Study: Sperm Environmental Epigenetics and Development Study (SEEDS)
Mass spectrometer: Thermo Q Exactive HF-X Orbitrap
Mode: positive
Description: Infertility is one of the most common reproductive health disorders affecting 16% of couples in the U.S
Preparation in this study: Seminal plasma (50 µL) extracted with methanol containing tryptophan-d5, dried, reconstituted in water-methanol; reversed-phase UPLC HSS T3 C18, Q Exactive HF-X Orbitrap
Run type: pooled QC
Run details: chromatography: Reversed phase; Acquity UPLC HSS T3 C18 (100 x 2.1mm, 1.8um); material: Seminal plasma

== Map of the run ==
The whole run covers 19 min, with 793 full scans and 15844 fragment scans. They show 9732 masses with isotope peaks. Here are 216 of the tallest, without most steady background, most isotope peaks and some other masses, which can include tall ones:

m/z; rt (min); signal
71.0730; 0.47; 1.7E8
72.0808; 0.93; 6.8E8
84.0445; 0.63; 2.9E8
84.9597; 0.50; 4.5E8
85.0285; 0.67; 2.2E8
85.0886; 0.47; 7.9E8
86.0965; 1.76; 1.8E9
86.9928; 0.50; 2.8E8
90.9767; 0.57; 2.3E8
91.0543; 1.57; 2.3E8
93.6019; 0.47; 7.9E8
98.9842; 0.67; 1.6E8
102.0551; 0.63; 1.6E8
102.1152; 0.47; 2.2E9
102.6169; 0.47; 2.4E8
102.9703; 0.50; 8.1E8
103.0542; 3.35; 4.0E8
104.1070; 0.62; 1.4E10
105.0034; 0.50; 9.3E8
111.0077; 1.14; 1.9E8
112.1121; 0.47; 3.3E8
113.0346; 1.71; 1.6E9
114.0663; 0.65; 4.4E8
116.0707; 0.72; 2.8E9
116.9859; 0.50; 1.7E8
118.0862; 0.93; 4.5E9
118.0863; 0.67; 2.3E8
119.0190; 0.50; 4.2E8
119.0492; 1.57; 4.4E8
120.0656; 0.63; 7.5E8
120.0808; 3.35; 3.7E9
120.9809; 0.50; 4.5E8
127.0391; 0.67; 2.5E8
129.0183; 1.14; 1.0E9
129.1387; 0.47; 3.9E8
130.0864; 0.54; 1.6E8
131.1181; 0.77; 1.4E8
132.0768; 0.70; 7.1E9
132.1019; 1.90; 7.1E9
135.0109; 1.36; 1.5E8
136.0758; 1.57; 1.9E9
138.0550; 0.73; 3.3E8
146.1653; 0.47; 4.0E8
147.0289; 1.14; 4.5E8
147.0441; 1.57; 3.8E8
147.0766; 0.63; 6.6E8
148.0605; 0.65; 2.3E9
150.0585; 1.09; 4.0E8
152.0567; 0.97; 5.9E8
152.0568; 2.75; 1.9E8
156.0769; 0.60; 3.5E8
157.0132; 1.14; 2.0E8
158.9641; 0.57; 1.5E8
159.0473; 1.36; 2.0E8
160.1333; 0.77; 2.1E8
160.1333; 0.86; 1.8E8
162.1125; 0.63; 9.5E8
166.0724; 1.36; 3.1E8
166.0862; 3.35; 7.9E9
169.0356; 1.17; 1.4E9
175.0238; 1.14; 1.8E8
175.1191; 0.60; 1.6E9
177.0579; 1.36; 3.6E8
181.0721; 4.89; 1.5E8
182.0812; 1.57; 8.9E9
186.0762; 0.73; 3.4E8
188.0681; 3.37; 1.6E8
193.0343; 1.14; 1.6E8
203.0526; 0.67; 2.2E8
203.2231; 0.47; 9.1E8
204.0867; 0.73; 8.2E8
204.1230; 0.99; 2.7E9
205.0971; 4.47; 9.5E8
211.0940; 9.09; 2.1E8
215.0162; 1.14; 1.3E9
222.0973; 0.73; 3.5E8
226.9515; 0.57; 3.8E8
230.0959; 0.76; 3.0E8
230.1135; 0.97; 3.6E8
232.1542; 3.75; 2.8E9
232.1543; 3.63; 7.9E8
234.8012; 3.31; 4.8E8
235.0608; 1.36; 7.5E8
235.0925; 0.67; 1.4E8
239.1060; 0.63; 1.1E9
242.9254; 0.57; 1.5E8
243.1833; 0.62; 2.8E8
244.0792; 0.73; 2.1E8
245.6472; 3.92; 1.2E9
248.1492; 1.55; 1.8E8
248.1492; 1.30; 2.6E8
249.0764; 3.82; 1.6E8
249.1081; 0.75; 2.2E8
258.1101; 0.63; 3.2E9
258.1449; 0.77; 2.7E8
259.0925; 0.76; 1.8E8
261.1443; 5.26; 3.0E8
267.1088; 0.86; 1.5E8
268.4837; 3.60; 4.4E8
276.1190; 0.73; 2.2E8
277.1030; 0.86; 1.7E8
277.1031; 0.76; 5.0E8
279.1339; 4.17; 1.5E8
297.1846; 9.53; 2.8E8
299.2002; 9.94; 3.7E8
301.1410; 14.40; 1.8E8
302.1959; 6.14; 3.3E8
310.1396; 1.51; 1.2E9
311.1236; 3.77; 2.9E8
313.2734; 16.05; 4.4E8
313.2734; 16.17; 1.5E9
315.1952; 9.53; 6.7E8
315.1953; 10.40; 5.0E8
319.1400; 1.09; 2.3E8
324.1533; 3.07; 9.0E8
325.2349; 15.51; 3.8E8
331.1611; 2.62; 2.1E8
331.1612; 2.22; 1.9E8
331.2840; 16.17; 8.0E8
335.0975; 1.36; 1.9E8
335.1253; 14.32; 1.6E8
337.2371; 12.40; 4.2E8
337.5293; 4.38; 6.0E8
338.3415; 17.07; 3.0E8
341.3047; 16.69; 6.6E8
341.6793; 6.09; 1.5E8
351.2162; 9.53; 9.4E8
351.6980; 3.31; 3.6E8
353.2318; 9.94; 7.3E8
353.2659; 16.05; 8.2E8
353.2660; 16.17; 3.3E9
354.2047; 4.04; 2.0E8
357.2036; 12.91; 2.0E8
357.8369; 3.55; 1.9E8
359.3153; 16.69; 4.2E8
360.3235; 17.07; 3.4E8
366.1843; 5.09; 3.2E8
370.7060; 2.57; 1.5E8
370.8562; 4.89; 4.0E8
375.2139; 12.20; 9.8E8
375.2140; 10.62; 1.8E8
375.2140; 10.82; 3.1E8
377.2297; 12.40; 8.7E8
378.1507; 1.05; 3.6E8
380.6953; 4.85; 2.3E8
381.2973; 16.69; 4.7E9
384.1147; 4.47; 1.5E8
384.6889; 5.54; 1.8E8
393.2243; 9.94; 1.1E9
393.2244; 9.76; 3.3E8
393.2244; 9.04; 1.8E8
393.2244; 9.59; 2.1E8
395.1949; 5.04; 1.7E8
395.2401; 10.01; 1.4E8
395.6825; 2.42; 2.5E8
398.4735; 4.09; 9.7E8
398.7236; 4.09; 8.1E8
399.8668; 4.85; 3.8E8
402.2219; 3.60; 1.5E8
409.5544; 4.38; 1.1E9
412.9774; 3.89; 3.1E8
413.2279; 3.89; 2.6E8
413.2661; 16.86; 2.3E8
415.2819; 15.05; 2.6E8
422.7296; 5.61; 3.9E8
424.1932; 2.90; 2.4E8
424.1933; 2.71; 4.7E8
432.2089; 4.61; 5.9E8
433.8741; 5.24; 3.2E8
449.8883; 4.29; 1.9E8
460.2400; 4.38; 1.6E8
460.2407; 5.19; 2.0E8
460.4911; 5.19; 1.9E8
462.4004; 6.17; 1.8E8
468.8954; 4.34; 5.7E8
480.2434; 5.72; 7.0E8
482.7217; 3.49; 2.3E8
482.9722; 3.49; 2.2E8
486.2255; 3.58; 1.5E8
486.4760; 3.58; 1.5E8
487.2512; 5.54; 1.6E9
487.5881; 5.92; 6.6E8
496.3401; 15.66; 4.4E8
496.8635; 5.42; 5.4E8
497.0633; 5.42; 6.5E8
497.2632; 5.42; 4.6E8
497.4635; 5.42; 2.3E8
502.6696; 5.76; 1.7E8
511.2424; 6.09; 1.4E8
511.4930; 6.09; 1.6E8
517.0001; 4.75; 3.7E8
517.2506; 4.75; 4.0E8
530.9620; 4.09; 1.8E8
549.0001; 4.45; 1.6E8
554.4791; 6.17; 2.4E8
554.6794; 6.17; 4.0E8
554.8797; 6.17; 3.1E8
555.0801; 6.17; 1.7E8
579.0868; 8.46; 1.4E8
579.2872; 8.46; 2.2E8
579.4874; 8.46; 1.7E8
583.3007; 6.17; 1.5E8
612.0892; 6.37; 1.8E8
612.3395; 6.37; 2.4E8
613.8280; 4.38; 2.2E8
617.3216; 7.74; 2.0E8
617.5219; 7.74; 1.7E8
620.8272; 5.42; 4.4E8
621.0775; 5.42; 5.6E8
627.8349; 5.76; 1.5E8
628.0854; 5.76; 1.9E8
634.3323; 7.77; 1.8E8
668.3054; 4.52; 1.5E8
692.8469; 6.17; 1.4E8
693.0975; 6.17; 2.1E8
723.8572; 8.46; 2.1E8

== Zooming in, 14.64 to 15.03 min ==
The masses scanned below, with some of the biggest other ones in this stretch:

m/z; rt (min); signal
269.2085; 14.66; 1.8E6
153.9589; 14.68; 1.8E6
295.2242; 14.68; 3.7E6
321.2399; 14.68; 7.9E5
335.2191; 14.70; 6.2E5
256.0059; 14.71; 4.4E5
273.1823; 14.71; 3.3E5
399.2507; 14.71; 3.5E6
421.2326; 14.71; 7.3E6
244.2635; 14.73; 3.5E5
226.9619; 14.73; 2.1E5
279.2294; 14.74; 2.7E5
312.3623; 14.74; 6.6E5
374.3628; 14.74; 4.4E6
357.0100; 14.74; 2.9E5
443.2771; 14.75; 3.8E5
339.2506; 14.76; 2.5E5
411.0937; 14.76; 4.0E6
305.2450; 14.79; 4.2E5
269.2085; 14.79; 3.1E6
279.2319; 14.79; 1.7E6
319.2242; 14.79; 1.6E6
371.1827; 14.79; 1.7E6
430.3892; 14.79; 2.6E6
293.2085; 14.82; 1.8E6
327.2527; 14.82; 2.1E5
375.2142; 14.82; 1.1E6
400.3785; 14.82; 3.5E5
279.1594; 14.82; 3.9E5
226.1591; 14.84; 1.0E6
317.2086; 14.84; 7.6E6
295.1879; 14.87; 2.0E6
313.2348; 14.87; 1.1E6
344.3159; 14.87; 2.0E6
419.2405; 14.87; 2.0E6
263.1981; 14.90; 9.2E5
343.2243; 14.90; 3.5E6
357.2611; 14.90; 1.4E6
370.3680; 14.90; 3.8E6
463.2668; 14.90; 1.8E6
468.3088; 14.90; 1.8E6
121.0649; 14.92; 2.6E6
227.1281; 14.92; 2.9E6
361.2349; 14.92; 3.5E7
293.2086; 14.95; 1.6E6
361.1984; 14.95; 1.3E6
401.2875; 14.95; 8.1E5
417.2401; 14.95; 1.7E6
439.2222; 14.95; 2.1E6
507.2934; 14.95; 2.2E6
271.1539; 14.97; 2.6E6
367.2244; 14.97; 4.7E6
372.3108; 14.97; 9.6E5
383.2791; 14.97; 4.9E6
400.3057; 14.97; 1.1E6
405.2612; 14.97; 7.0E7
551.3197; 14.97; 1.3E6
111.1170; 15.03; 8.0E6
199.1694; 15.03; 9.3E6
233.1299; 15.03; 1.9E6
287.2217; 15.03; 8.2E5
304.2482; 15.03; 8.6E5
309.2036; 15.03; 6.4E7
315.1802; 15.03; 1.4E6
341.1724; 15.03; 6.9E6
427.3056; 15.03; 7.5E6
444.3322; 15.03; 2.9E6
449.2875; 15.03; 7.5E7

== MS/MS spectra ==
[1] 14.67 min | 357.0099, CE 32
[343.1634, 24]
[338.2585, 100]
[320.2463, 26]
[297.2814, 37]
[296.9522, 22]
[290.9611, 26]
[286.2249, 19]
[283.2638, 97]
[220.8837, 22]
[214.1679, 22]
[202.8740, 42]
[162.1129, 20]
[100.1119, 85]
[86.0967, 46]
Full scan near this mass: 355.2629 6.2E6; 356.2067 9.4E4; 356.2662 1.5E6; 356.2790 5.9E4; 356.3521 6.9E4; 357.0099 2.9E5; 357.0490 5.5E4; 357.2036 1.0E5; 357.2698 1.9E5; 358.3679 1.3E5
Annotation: Reads as inorganic or metal-containing ion. This scan alone may not settle the call. The spectrum may be mixed.

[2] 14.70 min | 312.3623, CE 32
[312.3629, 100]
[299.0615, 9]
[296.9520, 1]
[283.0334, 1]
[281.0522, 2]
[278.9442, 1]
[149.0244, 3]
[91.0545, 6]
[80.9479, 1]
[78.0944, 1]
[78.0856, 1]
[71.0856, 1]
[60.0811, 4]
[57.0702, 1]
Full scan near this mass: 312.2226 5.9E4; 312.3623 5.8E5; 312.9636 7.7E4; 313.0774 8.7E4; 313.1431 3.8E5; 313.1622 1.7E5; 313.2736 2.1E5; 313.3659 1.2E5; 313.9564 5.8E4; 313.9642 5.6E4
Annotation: By mass alone: 91.0545 C7H7+, 71.0856 C5H11+, 60.0811 C3H10N+, 57.0702 C4H9+. Often a marker: 91.0545 (benzyl or tropylium); isomers are possible. No formula scored well. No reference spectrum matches.

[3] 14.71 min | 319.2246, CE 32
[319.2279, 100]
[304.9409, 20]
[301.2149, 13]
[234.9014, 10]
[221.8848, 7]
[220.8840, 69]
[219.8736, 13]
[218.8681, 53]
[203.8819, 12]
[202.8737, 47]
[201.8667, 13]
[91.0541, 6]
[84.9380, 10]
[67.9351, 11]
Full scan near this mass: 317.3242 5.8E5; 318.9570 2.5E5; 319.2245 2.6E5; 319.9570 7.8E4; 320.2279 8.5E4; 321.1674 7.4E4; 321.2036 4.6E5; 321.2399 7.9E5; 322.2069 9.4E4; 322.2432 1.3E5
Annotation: By mass alone: 91.0541 C7H7+. No formula scored well. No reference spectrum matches. The spectrum may be mixed.

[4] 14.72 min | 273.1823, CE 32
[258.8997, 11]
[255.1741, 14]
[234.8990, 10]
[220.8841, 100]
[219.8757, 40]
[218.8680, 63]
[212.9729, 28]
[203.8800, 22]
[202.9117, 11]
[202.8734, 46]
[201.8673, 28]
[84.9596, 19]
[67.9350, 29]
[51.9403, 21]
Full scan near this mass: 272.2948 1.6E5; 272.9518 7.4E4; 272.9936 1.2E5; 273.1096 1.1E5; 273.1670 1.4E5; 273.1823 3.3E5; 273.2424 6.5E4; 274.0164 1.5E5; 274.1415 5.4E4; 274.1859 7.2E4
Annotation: Reads as inorganic or metal-containing ion. The spectrum may be mixed.

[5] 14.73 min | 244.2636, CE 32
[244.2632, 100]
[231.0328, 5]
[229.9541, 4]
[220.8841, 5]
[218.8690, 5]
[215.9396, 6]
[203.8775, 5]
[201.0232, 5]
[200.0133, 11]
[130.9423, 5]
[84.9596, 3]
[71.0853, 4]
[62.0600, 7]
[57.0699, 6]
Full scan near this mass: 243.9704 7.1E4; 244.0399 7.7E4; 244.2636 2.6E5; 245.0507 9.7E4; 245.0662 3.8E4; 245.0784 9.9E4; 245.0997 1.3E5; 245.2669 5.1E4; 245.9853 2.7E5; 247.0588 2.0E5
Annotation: Ion C15H34NO+, likely [M+H]+ of C15H33NO; structure open.

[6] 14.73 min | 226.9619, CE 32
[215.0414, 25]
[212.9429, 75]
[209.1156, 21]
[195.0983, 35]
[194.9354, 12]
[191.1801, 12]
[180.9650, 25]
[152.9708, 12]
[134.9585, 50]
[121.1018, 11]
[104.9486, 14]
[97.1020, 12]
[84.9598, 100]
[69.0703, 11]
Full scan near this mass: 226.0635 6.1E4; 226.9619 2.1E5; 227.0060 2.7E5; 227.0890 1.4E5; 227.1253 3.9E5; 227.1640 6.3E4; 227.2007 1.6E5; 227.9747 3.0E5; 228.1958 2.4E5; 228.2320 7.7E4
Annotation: No formula scored well. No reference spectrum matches. The spectrum may be mixed.

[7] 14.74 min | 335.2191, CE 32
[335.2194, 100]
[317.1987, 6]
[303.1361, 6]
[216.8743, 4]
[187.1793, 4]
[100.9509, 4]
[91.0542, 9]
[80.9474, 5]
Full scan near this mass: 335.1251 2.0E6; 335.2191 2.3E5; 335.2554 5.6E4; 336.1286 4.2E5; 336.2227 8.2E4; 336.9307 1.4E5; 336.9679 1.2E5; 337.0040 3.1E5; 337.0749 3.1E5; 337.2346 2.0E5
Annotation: Ion formula C18H32NaO4+; adduct and structure open. This ion alone may not settle the call. The spectrum may be mixed.

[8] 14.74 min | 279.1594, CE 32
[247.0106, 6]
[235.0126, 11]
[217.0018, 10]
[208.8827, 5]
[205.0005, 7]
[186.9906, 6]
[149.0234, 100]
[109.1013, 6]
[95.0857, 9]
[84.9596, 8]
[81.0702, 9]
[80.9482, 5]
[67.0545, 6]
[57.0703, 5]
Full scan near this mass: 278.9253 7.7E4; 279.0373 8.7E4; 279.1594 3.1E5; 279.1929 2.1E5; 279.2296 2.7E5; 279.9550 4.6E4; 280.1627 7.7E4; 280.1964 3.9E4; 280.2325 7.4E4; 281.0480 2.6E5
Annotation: Ion C16H23O4+, likely [M+H]+ of C16H22O4; structure open. Class: Benzene and substituted derivatives. The spectrum may be mixed.
Structure candidates for C16H22O4 [M+H]+, most likely first: Dibutyl phthalate, CCCCOC(=O)c1ccccc1C(=O)OCCCC (0.26); Diisobutyl phthalate, CC(C)COC(=O)c1ccccc1C(=O)OCC(C)C (0.10); O=C1CCC2(CC1)OOC1(O2)C2CC3CC(C2)CC1C3 (0.06); Octyl hydrogen phthalate, CCCCCCCCOC(=O)c1ccccc1C(=O)O (0.04); something else (0.54)
Peak assignments: 57.0703 = C4H9+; 67.0545 = C5H7+; 81.0702 = C6H9+; 95.0857 = C7H11+; 109.1013 = C8H13+; 149.0234 = C8H5O3+

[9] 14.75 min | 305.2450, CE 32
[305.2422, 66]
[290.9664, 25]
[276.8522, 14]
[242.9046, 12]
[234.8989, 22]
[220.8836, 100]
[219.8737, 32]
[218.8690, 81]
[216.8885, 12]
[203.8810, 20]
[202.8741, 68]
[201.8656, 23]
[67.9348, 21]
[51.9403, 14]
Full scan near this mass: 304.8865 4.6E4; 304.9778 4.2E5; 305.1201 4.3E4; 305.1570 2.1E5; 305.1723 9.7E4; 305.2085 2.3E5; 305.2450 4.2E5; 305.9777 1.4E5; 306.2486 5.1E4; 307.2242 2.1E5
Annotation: Ion formula C18H34NaO2+; adduct and structure open. This ion alone may not settle the call. Much of the strong signal is not assigned to this ion. The spectrum may be mixed.

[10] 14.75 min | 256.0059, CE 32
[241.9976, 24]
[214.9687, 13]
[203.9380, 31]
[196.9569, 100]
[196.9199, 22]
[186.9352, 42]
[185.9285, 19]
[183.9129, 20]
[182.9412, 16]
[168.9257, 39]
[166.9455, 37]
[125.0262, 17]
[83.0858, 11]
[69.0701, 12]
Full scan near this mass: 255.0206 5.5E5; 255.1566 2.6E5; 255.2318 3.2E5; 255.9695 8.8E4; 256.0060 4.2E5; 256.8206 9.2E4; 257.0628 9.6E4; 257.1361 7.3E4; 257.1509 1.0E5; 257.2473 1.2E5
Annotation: Reads as inorganic or metal-containing ion.

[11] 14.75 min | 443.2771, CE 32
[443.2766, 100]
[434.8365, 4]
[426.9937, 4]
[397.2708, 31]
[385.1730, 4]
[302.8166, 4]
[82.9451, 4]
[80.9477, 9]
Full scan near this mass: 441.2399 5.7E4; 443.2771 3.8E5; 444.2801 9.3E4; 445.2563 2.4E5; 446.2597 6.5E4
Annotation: Tentative composition C25H40NaO5+.
Peak assignments: 397.2708 = C24H38NaO3+; 443.2766 = C25H40NaO5+ (precursor)

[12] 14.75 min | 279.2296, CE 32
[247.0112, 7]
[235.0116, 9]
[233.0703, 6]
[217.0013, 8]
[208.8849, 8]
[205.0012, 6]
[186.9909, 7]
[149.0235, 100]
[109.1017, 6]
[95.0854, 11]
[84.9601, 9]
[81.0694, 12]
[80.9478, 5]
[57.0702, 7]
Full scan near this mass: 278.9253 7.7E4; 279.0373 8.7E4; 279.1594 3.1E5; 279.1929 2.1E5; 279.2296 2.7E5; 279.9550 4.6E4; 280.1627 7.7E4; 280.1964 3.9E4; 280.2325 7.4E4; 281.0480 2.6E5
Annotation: Tentative composition C16H32NaO2+. May be an in-source fragment. Much of the strong signal is not assigned to this ion. The spectrum may be mixed.

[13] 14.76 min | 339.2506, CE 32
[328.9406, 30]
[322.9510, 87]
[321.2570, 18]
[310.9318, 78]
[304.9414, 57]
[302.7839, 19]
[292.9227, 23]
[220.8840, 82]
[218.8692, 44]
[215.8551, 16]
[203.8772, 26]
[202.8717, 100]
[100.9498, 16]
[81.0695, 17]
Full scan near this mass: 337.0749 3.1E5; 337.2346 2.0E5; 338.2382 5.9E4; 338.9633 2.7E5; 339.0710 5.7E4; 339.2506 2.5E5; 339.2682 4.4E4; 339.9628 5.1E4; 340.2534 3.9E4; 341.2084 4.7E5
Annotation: Tentative composition C24H33O+. The selected precursor is its M+2 isotope peak. The spectrum may be mixed.

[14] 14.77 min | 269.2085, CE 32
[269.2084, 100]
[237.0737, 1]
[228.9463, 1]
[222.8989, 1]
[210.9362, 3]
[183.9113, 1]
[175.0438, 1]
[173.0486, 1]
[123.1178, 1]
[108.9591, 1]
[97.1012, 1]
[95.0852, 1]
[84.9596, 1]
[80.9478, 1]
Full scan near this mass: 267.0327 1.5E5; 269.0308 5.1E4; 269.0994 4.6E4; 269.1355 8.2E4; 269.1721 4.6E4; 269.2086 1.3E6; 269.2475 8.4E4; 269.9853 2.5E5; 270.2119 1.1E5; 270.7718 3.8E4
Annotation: No formula scored well. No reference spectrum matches.

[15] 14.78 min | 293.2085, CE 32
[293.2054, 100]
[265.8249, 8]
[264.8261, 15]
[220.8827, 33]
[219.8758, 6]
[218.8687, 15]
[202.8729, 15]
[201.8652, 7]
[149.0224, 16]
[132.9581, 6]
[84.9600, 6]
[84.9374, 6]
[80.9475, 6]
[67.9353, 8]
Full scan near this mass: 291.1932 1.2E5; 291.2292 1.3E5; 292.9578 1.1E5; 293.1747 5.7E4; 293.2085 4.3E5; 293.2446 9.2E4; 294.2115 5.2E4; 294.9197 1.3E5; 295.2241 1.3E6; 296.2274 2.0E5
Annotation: Reads as inorganic or metal-containing ion.

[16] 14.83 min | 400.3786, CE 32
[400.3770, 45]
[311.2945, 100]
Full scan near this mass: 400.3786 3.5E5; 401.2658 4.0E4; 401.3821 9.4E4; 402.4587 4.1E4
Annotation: Ion C24H50NO3+, likely [M]+ of C24H50NO3; structure open.
Structure candidates for C24H50NO3 [M]+, most likely first: 2-hydroxyethyl-dimethyl-(2-octadecanoyloxyethyl)azanium, CCCCCCCCCCCCCCCCCC(=O)OCC[N+](C)(C)CCO (0.49); something else (0.51)
Peak assignments: 311.2945 = C20H39O2+; 400.3770 = C24H50NO3+ (precursor)

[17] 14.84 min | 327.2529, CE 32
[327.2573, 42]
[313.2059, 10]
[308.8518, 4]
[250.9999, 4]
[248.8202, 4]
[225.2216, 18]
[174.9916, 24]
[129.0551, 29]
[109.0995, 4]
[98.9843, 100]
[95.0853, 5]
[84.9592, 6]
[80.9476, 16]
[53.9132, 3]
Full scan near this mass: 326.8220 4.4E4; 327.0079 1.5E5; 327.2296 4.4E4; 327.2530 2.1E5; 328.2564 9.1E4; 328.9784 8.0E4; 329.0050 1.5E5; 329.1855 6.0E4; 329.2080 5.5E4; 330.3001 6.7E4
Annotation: Tentative composition C19H35O4+. This spectrum alone may not be enough to confirm it. Much of the strong signal is not assigned to this ion. The spectrum may be mixed.

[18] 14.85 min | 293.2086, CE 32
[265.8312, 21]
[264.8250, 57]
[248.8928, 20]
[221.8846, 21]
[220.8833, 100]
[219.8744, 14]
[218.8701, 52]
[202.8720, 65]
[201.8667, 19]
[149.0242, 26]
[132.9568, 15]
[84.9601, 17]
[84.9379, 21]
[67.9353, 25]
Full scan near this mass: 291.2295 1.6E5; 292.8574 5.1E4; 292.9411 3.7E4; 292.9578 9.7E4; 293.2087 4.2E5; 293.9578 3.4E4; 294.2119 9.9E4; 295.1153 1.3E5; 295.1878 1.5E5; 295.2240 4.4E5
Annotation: Reads as inorganic or metal-containing ion.

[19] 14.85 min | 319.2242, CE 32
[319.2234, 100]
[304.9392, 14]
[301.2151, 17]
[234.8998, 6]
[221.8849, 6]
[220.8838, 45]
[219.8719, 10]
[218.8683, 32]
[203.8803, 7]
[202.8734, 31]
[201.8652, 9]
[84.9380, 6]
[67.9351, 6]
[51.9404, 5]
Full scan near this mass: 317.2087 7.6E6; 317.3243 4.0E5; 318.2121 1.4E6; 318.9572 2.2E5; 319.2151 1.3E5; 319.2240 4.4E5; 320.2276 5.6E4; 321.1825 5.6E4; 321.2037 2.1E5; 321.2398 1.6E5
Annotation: Tentative composition C18H32NaO3+. This ion alone may not settle the call. Much of the strong signal is not assigned to this ion.

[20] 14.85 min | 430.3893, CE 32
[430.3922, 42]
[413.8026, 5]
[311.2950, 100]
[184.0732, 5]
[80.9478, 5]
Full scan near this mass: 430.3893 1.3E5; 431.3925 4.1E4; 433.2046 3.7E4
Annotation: Tentative composition C25H52NO4+.
Peak assignments: 311.2950 = C20H39O2+; 430.3922 = C25H52NO4+ (precursor)

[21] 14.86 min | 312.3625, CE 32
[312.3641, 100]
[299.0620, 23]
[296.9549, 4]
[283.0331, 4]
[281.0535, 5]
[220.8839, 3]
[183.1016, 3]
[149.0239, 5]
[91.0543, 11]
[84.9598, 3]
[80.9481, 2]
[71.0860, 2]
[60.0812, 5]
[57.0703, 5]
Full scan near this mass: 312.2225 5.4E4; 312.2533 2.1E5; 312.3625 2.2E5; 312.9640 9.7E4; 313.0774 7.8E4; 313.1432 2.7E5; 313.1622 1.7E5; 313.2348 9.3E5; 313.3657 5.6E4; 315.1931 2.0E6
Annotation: By mass alone: 91.0543 C7H7+, 71.0860 C5H11+, 60.0812 C3H10N+, 57.0703 C4H9+. Often a marker: 91.0543 (benzyl or tropylium); isomers are possible. No formula scored well. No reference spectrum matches. The spectrum may be mixed.

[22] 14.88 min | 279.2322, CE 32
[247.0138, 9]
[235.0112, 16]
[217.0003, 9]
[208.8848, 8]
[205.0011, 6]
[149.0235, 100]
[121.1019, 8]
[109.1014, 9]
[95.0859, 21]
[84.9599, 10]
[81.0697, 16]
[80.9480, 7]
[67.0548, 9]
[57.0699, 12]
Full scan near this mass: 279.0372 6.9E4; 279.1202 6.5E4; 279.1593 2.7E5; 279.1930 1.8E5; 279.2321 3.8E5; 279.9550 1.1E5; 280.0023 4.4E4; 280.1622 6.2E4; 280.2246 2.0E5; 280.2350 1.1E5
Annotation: Ion formula C18H31O2+; adduct and structure open. This scan alone may not settle the call. Much of the strong signal is not assigned to this ion. The spectrum may be mixed.

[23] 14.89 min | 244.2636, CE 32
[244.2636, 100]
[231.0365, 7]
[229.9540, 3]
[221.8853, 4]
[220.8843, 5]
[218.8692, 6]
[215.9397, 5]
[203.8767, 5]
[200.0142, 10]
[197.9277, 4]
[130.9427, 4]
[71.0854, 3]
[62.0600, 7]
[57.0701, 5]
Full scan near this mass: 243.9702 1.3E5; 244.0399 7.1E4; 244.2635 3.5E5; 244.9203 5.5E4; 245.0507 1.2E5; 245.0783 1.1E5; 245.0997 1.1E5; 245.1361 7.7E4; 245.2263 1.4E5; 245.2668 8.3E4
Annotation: Ion C15H34NO+, likely [M+H]+ of C15H33NO; structure open.

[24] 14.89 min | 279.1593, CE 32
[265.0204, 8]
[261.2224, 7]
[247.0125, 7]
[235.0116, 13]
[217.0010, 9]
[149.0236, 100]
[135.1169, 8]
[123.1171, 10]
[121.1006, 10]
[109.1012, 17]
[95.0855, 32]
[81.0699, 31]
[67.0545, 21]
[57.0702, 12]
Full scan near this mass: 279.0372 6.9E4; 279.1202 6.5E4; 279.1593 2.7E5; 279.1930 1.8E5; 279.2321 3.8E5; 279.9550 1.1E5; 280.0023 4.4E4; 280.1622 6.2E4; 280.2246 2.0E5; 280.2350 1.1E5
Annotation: [M+H]+ of C16H22O4; a weak lead is Dibutyl phthalate, CCCCOC(=O)c1ccccc1C(=O)OCCCC or something close to it. Class: Benzene and substituted derivatives. The spectrum may be mixed.
Peak assignments: 57.0702 = C4H9+; 67.0545 = C5H7+; 81.0699 = C6H9+; 95.0855 = C7H11+; 109.1012 = C8H13+; 121.1006 = C9H13+; 123.1171 = C9H15+; 135.1169 = C10H15+; 149.0236 = C8H5O3+

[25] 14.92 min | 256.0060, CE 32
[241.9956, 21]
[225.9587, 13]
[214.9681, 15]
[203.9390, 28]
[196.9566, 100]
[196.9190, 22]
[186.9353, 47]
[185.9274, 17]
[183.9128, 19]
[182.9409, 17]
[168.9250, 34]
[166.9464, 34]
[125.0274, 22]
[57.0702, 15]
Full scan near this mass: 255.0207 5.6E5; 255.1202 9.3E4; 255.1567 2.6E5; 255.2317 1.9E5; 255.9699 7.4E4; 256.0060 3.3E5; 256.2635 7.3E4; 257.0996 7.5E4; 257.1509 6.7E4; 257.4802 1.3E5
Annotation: Reads as inorganic or metal-containing ion.

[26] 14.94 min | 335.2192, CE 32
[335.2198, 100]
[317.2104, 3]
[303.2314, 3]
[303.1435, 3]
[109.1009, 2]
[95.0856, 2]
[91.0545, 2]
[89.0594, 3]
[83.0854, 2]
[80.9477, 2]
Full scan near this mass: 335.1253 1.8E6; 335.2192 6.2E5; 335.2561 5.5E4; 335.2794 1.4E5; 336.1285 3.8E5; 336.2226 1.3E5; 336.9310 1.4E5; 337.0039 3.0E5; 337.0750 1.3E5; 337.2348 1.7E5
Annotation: Ion formula C18H32NaO4+; adduct and structure open. This ion alone may not settle the call. The spectrum may be mixed.

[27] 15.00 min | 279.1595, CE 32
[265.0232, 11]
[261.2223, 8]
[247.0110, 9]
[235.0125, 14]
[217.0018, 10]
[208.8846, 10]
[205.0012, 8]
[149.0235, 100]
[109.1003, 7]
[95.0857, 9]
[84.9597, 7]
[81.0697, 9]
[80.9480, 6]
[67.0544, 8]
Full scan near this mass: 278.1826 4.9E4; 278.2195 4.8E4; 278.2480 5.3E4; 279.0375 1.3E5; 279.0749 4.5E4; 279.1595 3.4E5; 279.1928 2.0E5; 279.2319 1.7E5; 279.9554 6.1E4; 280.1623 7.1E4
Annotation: Ion formula C16H23O4+; adduct and structure open. Class: Benzene and substituted derivatives.
Structure candidates for C16H22O4 [M+H]+, most likely first: Dibutyl phthalate, CCCCOC(=O)c1ccccc1C(=O)OCCCC (0.15); Diisobutyl phthalate, CC(C)COC(=O)c1ccccc1C(=O)OCC(C)C (0.11); MEHP, CCCCC(CC)COC(=O)c1ccccc1C(=O)O (0.05); Octyl hydrogen phthalate, CCCCCCCCOC(=O)c1ccccc1C(=O)O (0.04); O=C1CCC2(CC1)OOC1(O2)C2CC3CC(C2)CC1C3 (0.04); something else (0.61)
Peak assignments: 67.0544 = C5H7+; 81.0697 = C6H9+; 95.0857 = C7H11+; 109.1003 = C8H13+; 149.0235 = C8H5O3+

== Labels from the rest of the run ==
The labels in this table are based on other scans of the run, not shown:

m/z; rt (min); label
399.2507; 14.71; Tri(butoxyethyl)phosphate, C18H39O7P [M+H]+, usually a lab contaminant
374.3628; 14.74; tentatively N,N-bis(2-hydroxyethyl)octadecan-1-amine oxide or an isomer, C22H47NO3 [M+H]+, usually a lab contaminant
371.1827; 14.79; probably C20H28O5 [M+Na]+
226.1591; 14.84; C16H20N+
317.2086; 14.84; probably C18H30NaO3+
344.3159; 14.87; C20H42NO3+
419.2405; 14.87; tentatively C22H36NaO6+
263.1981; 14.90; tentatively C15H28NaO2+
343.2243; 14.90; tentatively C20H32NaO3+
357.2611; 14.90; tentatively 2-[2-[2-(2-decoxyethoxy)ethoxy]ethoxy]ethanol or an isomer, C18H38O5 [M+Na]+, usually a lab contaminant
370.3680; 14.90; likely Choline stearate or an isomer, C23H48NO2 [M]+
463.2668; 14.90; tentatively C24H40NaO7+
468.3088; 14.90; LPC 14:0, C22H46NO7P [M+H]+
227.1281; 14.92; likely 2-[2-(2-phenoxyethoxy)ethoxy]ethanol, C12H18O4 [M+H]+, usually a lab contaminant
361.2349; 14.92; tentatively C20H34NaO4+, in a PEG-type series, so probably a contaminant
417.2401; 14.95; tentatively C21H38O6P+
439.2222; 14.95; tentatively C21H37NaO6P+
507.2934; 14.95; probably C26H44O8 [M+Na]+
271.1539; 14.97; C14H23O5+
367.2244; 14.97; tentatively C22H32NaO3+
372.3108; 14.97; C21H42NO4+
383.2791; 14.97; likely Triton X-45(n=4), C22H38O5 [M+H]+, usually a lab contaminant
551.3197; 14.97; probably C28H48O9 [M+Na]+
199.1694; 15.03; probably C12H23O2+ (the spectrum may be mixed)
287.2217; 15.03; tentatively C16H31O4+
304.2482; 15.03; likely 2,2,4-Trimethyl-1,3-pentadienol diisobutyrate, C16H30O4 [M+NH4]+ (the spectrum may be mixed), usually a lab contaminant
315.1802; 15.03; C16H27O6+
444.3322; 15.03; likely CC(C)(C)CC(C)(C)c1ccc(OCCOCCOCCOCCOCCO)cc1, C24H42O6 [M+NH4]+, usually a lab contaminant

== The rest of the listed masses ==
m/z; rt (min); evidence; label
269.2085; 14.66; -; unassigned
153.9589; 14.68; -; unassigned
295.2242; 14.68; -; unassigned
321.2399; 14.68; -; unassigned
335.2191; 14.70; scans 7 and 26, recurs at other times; probably C18H32NaO4+ (the spectrum may be mixed) (perhaps background, or a peak's tail)
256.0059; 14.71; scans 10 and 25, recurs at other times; probably an inorganic or metal-containing ion (perhaps background, or a peak's tail)
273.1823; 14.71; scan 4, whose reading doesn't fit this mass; unassigned
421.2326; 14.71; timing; probably [M+Na]+ of the molecule that gives 399.2507 (Tri(butoxyethyl)phosphate), usually a lab contaminant
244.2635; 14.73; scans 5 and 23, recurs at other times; probably C15H33NO [M+H]+ (perhaps background, or a peak's tail)
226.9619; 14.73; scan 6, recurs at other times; unassigned (perhaps background, or a peak's tail)
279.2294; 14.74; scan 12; tentatively C16H32NaO2+ (the spectrum may be mixed)
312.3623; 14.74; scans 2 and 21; unassigned
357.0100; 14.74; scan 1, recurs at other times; probably an inorganic or metal-containing ion (perhaps background, or a peak's tail)
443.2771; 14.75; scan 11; tentatively C25H40NaO5+
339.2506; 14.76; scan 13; perhaps an isotope peak of C24H33O+
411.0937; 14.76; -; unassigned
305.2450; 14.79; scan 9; probably C18H34NaO2+ (the spectrum may be mixed)
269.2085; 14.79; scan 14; unassigned
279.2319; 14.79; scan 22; probably C18H31O2+ (the spectrum may be mixed)
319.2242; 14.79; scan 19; tentatively C18H32NaO3+ (the spectrum may be mixed)
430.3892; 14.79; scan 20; tentatively C25H52NO4+
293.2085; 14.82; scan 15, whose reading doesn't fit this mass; unassigned
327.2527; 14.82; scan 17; tentatively C19H35O4+ (the spectrum may be mixed)
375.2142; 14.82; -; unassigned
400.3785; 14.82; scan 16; probably C24H50NO3 [M]+
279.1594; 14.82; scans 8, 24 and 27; tentatively Dibutyl phthalate or an isomer, C16H22O4 [M+H]+ (the spectrum may be mixed), usually a lab contaminant
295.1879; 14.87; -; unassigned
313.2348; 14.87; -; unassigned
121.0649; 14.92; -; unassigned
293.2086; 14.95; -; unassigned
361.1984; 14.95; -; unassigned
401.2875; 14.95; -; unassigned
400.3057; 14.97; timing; probably [M+NH4]+ of the molecule that gives 383.2791 (likely Triton X-45(n=4)), usually a lab contaminant
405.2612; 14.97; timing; probably [M+Na]+ of the molecule that gives 383.2791 (likely Triton X-45(n=4)), usually a lab contaminant
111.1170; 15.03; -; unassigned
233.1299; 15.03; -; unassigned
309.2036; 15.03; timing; probably [M+Na]+ of the molecule that gives 304.2482 (C16H30O4), usually a lab contaminant
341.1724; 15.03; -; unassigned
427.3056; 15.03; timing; probably [M+H]+ of the molecule that gives 444.3322 (likely CC(C)(C)CC(C)(C)c1ccc(OCCOCCOCCOCCOCCO)cc1), usually a lab contaminant
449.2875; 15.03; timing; probably [M+Na]+ of the molecule that gives 444.3322 (likely CC(C)(C)CC(C)(C)c1ccc(OCCOCCOCCOCCOCCO)cc1), usually a lab contaminant

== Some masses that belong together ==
- At 14.71 min, 2 masses probably come from one molecule, Tri(butoxyethyl)phosphate (C18H39O7P), usually a lab contaminant: 399.2507 [M+H]+ and 421.2326 [M+Na]+.
- At 14.97 min, 3 masses probably come from one molecule, likely Triton X-45(n=4) (C22H38O5), usually a lab contaminant: 383.2791 [M+H]+, 405.2612 [M+Na]+ and 400.3057 [M+NH4]+.
- At 15.03 min, 3 masses probably come from one molecule, likely CC(C)(C)CC(C)(C)c1ccc(OCCOCCOCCOCCOCCO)cc1 (C24H42O6), usually a lab contaminant: 444.3322 [M+NH4]+, 427.3056 [M+H]+ and 449.2875 [M+Na]+.
- At 15.03 min, 2 masses probably come from one molecule, likely 2,2,4-Trimethyl-1,3-pentadienol diisobutyrate (C16H30O4), usually a lab contaminant: 304.2482 [M+NH4]+ and 309.2036 [M+Na]+.